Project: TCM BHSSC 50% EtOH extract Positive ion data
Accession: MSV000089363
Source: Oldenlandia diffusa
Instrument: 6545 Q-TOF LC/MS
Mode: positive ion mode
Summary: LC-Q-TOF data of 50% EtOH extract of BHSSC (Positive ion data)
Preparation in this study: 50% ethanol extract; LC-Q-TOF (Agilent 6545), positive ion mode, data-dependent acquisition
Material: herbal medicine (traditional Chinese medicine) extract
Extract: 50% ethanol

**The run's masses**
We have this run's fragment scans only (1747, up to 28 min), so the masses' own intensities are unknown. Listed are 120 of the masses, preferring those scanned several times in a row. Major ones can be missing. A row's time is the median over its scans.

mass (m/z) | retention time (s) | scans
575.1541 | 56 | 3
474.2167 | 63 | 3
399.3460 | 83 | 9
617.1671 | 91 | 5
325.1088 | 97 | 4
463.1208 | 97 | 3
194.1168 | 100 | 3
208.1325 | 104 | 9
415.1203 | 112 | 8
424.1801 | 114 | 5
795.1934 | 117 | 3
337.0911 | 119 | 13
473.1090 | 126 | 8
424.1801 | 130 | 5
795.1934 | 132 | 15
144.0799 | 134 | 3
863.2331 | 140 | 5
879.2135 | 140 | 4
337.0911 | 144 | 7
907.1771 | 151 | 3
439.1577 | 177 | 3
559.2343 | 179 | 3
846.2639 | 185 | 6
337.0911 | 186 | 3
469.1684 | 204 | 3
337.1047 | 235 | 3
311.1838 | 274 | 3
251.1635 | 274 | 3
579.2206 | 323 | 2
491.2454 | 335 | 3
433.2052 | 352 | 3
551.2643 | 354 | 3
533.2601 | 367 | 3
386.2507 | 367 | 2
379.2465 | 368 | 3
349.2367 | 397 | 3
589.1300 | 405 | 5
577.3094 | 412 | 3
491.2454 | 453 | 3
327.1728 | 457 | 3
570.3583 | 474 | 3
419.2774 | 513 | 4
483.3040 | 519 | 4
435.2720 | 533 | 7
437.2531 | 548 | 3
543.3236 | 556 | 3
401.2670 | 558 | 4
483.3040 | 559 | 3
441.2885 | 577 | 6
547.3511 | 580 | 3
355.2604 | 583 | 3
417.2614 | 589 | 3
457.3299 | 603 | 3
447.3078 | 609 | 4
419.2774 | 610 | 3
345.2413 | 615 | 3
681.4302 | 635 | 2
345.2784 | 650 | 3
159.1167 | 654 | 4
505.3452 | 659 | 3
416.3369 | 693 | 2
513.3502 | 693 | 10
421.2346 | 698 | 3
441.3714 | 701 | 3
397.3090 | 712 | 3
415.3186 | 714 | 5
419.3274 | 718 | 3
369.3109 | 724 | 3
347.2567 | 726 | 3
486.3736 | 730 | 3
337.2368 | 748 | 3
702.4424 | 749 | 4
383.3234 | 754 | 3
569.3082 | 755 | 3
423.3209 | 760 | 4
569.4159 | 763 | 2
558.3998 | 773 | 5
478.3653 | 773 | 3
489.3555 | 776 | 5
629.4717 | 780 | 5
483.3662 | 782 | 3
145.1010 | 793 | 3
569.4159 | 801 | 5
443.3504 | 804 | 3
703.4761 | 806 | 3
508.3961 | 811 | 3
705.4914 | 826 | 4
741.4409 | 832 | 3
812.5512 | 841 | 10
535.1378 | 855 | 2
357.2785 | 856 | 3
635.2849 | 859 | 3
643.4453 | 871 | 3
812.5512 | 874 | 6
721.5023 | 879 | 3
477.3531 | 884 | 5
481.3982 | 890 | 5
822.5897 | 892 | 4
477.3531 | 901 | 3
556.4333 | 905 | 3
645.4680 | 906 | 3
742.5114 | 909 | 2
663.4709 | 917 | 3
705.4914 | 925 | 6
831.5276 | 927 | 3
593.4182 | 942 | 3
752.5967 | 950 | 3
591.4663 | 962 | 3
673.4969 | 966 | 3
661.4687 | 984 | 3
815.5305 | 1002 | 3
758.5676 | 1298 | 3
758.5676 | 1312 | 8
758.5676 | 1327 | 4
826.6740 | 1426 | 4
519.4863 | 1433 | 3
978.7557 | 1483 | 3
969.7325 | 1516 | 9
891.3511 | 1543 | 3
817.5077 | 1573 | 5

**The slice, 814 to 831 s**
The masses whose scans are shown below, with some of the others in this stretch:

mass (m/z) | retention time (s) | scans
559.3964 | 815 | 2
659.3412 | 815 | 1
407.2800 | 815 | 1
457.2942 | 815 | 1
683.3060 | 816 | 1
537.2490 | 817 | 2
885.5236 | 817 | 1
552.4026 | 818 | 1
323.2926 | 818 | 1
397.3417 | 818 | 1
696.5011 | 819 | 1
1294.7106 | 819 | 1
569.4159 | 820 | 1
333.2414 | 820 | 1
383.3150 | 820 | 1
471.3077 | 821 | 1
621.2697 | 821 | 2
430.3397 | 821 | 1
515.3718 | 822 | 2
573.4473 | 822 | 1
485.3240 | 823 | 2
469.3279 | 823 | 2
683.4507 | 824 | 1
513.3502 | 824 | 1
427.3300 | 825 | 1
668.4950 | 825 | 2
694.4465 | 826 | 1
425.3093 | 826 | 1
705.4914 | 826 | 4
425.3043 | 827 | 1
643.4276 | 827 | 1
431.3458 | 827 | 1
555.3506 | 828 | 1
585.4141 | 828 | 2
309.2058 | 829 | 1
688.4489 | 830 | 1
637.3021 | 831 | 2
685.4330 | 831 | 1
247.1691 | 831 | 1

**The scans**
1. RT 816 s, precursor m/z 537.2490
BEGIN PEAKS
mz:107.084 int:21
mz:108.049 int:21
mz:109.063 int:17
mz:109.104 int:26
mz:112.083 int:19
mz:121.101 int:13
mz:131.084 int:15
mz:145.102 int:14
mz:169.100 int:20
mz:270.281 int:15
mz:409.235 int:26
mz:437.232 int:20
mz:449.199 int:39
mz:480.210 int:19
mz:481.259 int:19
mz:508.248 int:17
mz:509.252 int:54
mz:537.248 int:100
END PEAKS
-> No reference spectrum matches. No formula scored well. Mass differences fit CO to 509.252. Small ions: 145.102 C11H13+.

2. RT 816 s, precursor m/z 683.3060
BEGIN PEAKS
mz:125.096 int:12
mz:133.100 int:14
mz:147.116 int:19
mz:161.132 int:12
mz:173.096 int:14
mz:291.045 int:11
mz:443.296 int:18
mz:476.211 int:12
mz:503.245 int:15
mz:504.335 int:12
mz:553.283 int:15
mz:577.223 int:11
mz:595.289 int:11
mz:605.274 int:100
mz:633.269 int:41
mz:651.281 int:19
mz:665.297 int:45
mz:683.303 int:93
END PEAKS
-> Best ion formula, uncertain: C38H43N4O8+.
Annotated peaks:
- 125.096 C8H13O+
- 147.116 C11H15+
- 161.132 C12H17+
- 173.096 C12H13O+
- 443.296 C31H39O2+
- 504.335 C35H42N3+ (C3HNO8 lost)
- 553.283 C33H37N4O4+ (C5H6O4 lost)
- 595.289 C35H39N4O5+ (C3H4O3 lost)
- 605.274 C36H37N4O5+ (C2H6O3 lost)
- 633.269 C37H37N4O6+
- 651.281 C37H39N4O7+ (CH4O lost)
- 665.297 C38H41N4O7+ (H2O lost)
- 683.303 C38H43N4O8+ precursor
Possible structures for C38H42N4O8 [M+H]+ (probability):
- CCC1=C(C)c2cc3[nH]c(cc4[nH]c(cc5nc(cc1n2)C(CC)=C5C)c(C)c4C(CC(=O)O)C(=O)OC)c(C(CC(=O)O)C(=O)OC)c3C (20%)
- COC(=O)CCc1c(CC(=O)OC)c2cc3nc(cc4nc(cc5[nH]c(cc1[nH]2)c(CCC(=O)OC)c5CC(=O)OC)C(C)=C4C)C(C)=C3C (3%)
- none of these (77%)

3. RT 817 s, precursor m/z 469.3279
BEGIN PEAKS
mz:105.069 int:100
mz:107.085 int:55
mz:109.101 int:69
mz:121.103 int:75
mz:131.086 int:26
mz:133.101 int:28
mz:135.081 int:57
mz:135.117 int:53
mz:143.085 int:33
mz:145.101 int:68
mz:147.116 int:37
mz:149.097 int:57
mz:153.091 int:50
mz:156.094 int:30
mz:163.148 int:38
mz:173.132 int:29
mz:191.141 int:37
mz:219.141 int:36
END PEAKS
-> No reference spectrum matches. No formula scored well. Small ions: 173.132 C13H17+, 163.148 C12H19+, 145.101 C11H13+, 135.117 C10H15+, 135.081 C9H11O+, 131.086 C10H11+, 109.101 C8H13+.

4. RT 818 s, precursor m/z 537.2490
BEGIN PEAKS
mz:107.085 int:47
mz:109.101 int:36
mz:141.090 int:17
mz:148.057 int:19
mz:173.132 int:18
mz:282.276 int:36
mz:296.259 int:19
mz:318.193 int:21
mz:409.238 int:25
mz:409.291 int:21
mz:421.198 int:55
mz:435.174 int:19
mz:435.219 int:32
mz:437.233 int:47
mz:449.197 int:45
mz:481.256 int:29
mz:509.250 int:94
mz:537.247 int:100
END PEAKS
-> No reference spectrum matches. No formula scored well. Mass differences fit CO to 509.250. Small ions: 173.132 C13H17+, 109.101 C8H13+, 107.085 C8H11+.

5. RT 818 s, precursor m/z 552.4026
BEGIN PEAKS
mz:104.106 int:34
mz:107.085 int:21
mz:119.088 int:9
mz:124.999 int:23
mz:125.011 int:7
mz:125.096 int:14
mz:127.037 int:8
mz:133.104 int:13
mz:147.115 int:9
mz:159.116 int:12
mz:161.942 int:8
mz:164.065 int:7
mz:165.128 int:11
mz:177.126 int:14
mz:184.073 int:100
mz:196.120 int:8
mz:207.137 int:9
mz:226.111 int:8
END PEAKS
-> Level 3: LPC 20:0 | C28H58NO7P | [M+H]+.
Annotated peaks:
- 104.106 C5H14NO+
- 107.085 C8H11+
- 124.999 C2H6O4P+
- 125.096 C8H13O+
- 147.115 C11H15+
- 159.116 C12H15+
- 177.126 C12H17O+
- 184.073 C5H15NO4P+
- 207.137 C13H19O2+

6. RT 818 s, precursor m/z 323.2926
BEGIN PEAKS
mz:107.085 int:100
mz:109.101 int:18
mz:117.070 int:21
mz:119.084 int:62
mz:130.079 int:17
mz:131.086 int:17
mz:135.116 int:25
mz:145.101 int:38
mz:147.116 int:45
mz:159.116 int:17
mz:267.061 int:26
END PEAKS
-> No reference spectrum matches. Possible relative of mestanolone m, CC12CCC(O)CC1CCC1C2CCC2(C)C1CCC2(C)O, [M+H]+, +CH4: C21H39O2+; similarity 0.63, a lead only. Tentative formulas, best first: C21H39O2+ 0.57. Top candidate: [M+H]+ of C21H38O2. Under C21H39O2+: assigned ions: 159.116 C12H15+, 147.116 C11H15+, 145.101 C11H13+, 135.116 C10H15+, 131.086 C10H11+, 119.084 C9H11+, 117.070 C9H9+, 109.101 C8H13+, 107.085 C8H11+.

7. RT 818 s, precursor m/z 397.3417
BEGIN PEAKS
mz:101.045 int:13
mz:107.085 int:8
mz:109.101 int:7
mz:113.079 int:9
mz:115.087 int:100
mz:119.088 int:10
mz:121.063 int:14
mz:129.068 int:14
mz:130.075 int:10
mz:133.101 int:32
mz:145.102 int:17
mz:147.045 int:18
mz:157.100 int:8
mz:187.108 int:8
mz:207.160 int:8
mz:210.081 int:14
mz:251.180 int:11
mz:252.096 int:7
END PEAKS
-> Best ion formula, uncertain: C23H45N2O3+.
Annotated peaks:
- 107.085 C8H11+
- 109.101 C8H13+
- 115.087 C5H11N2O+
- 145.102 C11H13+
- 147.045 C9H7O2+
- 157.100 C12H13+
- 187.108 C8H15N2O3+

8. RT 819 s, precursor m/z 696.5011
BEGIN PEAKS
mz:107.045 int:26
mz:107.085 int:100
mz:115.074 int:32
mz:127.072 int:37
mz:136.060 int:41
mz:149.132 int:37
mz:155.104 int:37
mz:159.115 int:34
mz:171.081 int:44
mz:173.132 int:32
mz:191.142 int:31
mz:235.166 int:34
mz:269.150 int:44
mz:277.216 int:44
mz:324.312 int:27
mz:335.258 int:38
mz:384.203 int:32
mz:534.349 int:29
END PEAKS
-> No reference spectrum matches. No formula scored well. Small ions: 173.132 C13H17+, 107.085 C8H11+.

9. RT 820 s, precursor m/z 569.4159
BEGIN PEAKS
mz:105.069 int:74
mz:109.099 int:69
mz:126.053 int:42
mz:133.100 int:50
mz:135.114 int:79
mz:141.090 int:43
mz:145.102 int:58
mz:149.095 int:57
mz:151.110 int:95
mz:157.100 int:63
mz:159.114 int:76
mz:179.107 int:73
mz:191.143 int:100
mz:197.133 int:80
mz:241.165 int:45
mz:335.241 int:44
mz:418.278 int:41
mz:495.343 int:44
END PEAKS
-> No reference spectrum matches. No formula scored well. Small ions: 145.102 C11H13+, 105.069 C8H9+.

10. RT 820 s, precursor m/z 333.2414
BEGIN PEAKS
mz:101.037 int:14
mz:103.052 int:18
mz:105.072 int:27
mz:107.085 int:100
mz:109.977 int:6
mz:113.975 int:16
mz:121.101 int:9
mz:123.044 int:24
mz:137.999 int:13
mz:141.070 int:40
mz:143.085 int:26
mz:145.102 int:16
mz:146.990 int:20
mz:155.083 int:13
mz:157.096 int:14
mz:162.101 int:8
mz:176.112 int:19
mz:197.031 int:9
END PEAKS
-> Best ion formula, uncertain: C21H33O3+.
Annotated peaks:
- 101.037 C8H5+
- 107.085 C8H11+
- 123.044 C7H7O2+
- 141.070 C11H9+
- 143.085 C11H11+ (C10H22O3 lost)
- 145.102 C11H13+ (C10H20O3 lost)
Possible structures for C21H32O3 [M+H]+ (probability):
- Alfaxalone, CC(=O)C1CCC2C3CCC4CC(O)CCC4(C)C3C(=O)CC12C (9%)
- oxymetholone, CC12CC(=CO)C(=O)CC1CCC1C2CCC2(C)C1CCC2(C)O (6%)
- CC=C1C(=O)CC2C3CCC4CC(O)C(O)CC4(C)C3CCC12C (4%)
- none of these (81%)

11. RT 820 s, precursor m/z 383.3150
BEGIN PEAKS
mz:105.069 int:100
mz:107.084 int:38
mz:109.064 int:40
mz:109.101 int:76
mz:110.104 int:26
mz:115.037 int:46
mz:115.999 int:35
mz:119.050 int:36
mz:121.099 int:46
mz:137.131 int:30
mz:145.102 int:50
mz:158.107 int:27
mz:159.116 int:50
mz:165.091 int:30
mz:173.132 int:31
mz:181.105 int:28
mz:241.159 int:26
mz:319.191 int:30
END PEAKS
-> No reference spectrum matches. No formula scored well. Small ions: 173.132 C13H17+, 145.102 C11H13+, 109.101 C8H13+, 105.069 C8H9+.

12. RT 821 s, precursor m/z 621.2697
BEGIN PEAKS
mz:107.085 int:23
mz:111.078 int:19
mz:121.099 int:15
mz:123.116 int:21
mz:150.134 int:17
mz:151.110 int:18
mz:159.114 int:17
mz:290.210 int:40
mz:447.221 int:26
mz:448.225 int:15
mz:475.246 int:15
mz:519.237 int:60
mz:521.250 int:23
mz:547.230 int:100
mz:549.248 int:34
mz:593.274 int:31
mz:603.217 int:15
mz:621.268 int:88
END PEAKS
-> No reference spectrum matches. No formula scored well. Mass differences fit CO to 593.274.

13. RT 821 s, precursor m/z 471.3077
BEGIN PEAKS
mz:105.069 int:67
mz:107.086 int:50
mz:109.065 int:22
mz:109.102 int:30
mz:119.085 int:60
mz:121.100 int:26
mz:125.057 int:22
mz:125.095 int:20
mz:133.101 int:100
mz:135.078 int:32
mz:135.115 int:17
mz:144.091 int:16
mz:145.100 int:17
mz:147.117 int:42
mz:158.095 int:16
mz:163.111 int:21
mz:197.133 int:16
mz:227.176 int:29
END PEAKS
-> Best ion formula, uncertain: C27H44NaO5+. The call may need more than this one scan.
Annotated peaks:
- 105.069 C8H9+
- 107.086 C8H11+
- 109.065 C7H9O+
- 109.102 C8H13+
- 119.085 C9H11+
- 125.057 C5H10NaO2+
- 135.078 C7H12NaO+
- 145.100 C11H13+
- 147.117 C11H15+
- 163.111 C11H15O+
- 197.133 C15H17+

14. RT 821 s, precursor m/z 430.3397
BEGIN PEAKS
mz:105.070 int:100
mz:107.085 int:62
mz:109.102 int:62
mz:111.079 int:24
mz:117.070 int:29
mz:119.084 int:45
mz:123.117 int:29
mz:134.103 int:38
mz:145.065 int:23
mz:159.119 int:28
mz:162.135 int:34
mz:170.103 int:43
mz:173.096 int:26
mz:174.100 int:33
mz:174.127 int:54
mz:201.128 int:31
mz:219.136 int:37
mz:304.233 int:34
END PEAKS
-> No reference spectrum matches. No formula scored well. Small ions: 174.127 C12H16N+, 123.117 C9H15+, 117.070 C9H9+, 109.102 C8H13+, 107.085 C8H11+, 105.070 C8H9+.

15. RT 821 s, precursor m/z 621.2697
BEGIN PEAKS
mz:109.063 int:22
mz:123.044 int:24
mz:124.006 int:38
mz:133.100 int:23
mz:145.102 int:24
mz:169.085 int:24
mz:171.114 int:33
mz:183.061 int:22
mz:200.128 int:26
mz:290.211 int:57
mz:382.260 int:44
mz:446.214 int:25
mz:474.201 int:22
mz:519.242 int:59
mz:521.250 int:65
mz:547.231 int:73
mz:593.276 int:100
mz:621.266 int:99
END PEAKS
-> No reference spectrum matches. No formula scored well. Mass differences fit CO to 593.276. Small ions: 145.102 C11H13+.

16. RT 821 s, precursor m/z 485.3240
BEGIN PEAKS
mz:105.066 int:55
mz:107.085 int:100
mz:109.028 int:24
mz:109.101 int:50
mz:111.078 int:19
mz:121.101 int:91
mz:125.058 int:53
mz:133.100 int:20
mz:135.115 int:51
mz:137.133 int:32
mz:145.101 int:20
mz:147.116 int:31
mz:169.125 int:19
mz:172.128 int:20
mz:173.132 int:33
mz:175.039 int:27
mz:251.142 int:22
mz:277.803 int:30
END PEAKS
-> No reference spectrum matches. Tentative formulas, best first: C28H46NaO5+ 0.08. Small ions: 173.132 C13H17+, 145.101 C11H13+, 137.133 C10H17+, 109.101 C8H13+.

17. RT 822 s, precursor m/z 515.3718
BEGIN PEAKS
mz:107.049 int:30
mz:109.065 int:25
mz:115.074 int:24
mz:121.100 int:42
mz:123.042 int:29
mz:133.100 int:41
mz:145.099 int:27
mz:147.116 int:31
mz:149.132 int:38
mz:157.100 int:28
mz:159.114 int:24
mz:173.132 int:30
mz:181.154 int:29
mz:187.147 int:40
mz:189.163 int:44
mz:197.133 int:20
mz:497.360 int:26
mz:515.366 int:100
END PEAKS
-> Best ion formula, uncertain: C32H51O5+.
Annotated peaks:
- 107.049 C7H7O+
- 109.065 C7H9O+
- 115.074 C6H11O2+
- 145.099 C11H13+
- 147.116 C11H15+
- 149.132 C11H17+
- 157.100 C12H13+
- 173.132 C13H17+
- 187.147 C14H19+
- 189.163 C14H21+
- 197.133 C15H17+
- 497.360 C32H49O4+ (H2O lost)
- 515.366 C32H51O5+ precursor

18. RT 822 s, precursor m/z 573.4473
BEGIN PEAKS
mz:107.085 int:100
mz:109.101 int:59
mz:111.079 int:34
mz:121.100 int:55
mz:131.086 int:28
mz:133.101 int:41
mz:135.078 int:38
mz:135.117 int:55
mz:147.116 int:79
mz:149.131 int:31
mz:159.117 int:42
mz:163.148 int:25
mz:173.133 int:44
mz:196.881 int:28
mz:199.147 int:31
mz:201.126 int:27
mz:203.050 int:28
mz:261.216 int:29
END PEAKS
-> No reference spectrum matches. No formula scored well. Small ions: 163.148 C12H19+, 159.117 C12H15+, 135.117 C10H15+, 131.086 C10H11+, 109.101 C8H13+, 107.085 C8H11+.

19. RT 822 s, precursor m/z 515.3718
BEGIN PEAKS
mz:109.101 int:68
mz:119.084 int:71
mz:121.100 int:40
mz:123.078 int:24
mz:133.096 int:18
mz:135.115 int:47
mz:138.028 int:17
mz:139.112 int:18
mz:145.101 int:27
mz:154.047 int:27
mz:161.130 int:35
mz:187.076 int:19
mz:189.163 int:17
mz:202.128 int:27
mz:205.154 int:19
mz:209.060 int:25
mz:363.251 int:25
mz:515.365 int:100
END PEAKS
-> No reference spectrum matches. No formula scored well. Small ions: 145.101 C11H13+, 138.028 C5H4N3O2+, 109.101 C8H13+.

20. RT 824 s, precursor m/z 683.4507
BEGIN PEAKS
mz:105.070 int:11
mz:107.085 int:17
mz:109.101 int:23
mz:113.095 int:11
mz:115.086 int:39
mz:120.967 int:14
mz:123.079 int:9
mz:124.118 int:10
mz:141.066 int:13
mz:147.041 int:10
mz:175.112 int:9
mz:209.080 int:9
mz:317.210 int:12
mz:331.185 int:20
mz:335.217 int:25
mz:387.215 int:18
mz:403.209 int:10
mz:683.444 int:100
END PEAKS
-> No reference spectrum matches. No formula scored well. Small ions: 115.086 C5H11N2O+, 109.101 C8H13+, 105.070 C8H9+.

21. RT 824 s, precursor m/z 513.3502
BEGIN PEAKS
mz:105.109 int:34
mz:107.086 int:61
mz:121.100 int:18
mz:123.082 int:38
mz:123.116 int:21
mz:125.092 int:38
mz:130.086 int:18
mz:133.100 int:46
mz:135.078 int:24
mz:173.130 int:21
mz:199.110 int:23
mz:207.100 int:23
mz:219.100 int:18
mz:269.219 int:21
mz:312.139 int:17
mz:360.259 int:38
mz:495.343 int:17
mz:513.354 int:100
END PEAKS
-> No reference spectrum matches. No formula scored well. Small ions: 123.116 C9H15+, 107.086 C8H11+.

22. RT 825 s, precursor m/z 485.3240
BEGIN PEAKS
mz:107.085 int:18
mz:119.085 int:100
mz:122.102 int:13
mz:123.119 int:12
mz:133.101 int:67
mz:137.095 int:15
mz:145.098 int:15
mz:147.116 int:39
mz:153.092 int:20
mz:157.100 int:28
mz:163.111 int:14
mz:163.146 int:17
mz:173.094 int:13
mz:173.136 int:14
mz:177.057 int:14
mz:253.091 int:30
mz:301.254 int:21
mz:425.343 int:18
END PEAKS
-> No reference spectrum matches. No formula scored well. Small ions: 153.092 C9H13O2+.

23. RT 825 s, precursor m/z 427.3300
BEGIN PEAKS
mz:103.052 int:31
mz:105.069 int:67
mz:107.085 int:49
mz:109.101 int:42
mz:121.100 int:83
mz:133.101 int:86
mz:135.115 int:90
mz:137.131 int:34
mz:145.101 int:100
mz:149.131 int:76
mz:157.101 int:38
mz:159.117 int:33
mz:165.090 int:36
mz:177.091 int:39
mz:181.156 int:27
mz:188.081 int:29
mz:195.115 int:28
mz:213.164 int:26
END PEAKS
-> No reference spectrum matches. Tentative formulas, best first: C27H43N2O2+ 0.19. Small ions: 159.117 C12H15+, 157.101 C12H13+, 145.101 C11H13+, 109.101 C8H13+, 105.069 C8H9+.

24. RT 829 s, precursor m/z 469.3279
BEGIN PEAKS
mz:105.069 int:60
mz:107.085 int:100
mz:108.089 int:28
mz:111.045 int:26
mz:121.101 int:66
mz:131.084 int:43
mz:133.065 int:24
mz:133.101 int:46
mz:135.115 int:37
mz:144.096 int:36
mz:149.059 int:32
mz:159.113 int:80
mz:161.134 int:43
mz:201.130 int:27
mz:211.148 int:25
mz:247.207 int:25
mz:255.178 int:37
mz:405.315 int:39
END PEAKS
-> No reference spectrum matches. No formula scored well. Small ions: 111.045 C6H7O2+, 107.085 C8H11+.

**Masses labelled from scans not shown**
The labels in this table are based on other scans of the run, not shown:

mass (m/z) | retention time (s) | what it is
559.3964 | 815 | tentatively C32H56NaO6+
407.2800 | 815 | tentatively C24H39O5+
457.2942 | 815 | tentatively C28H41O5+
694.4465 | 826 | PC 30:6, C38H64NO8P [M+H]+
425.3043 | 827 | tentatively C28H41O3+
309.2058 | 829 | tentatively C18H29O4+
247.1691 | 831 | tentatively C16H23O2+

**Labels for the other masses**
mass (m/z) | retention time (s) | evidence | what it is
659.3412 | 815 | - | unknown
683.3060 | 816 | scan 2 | tentatively C38H43N4O8+
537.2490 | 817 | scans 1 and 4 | unknown
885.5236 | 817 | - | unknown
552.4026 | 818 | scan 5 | LPC 20:0, C28H58NO7P [M+H]+
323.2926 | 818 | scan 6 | unknown
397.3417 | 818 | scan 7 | tentatively C23H45N2O3+
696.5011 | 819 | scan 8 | unknown
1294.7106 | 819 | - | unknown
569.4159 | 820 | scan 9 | unknown
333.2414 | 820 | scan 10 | tentatively C21H33O3+
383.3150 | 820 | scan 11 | unknown
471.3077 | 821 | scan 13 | tentatively C27H44NaO5+
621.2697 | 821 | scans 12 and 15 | unknown
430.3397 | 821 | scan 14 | unknown
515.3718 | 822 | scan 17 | tentatively C32H51O5+
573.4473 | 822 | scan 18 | unknown
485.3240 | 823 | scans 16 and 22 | unknown
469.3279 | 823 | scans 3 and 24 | unknown
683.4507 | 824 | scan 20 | unknown
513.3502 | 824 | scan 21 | unknown
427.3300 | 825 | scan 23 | unknown
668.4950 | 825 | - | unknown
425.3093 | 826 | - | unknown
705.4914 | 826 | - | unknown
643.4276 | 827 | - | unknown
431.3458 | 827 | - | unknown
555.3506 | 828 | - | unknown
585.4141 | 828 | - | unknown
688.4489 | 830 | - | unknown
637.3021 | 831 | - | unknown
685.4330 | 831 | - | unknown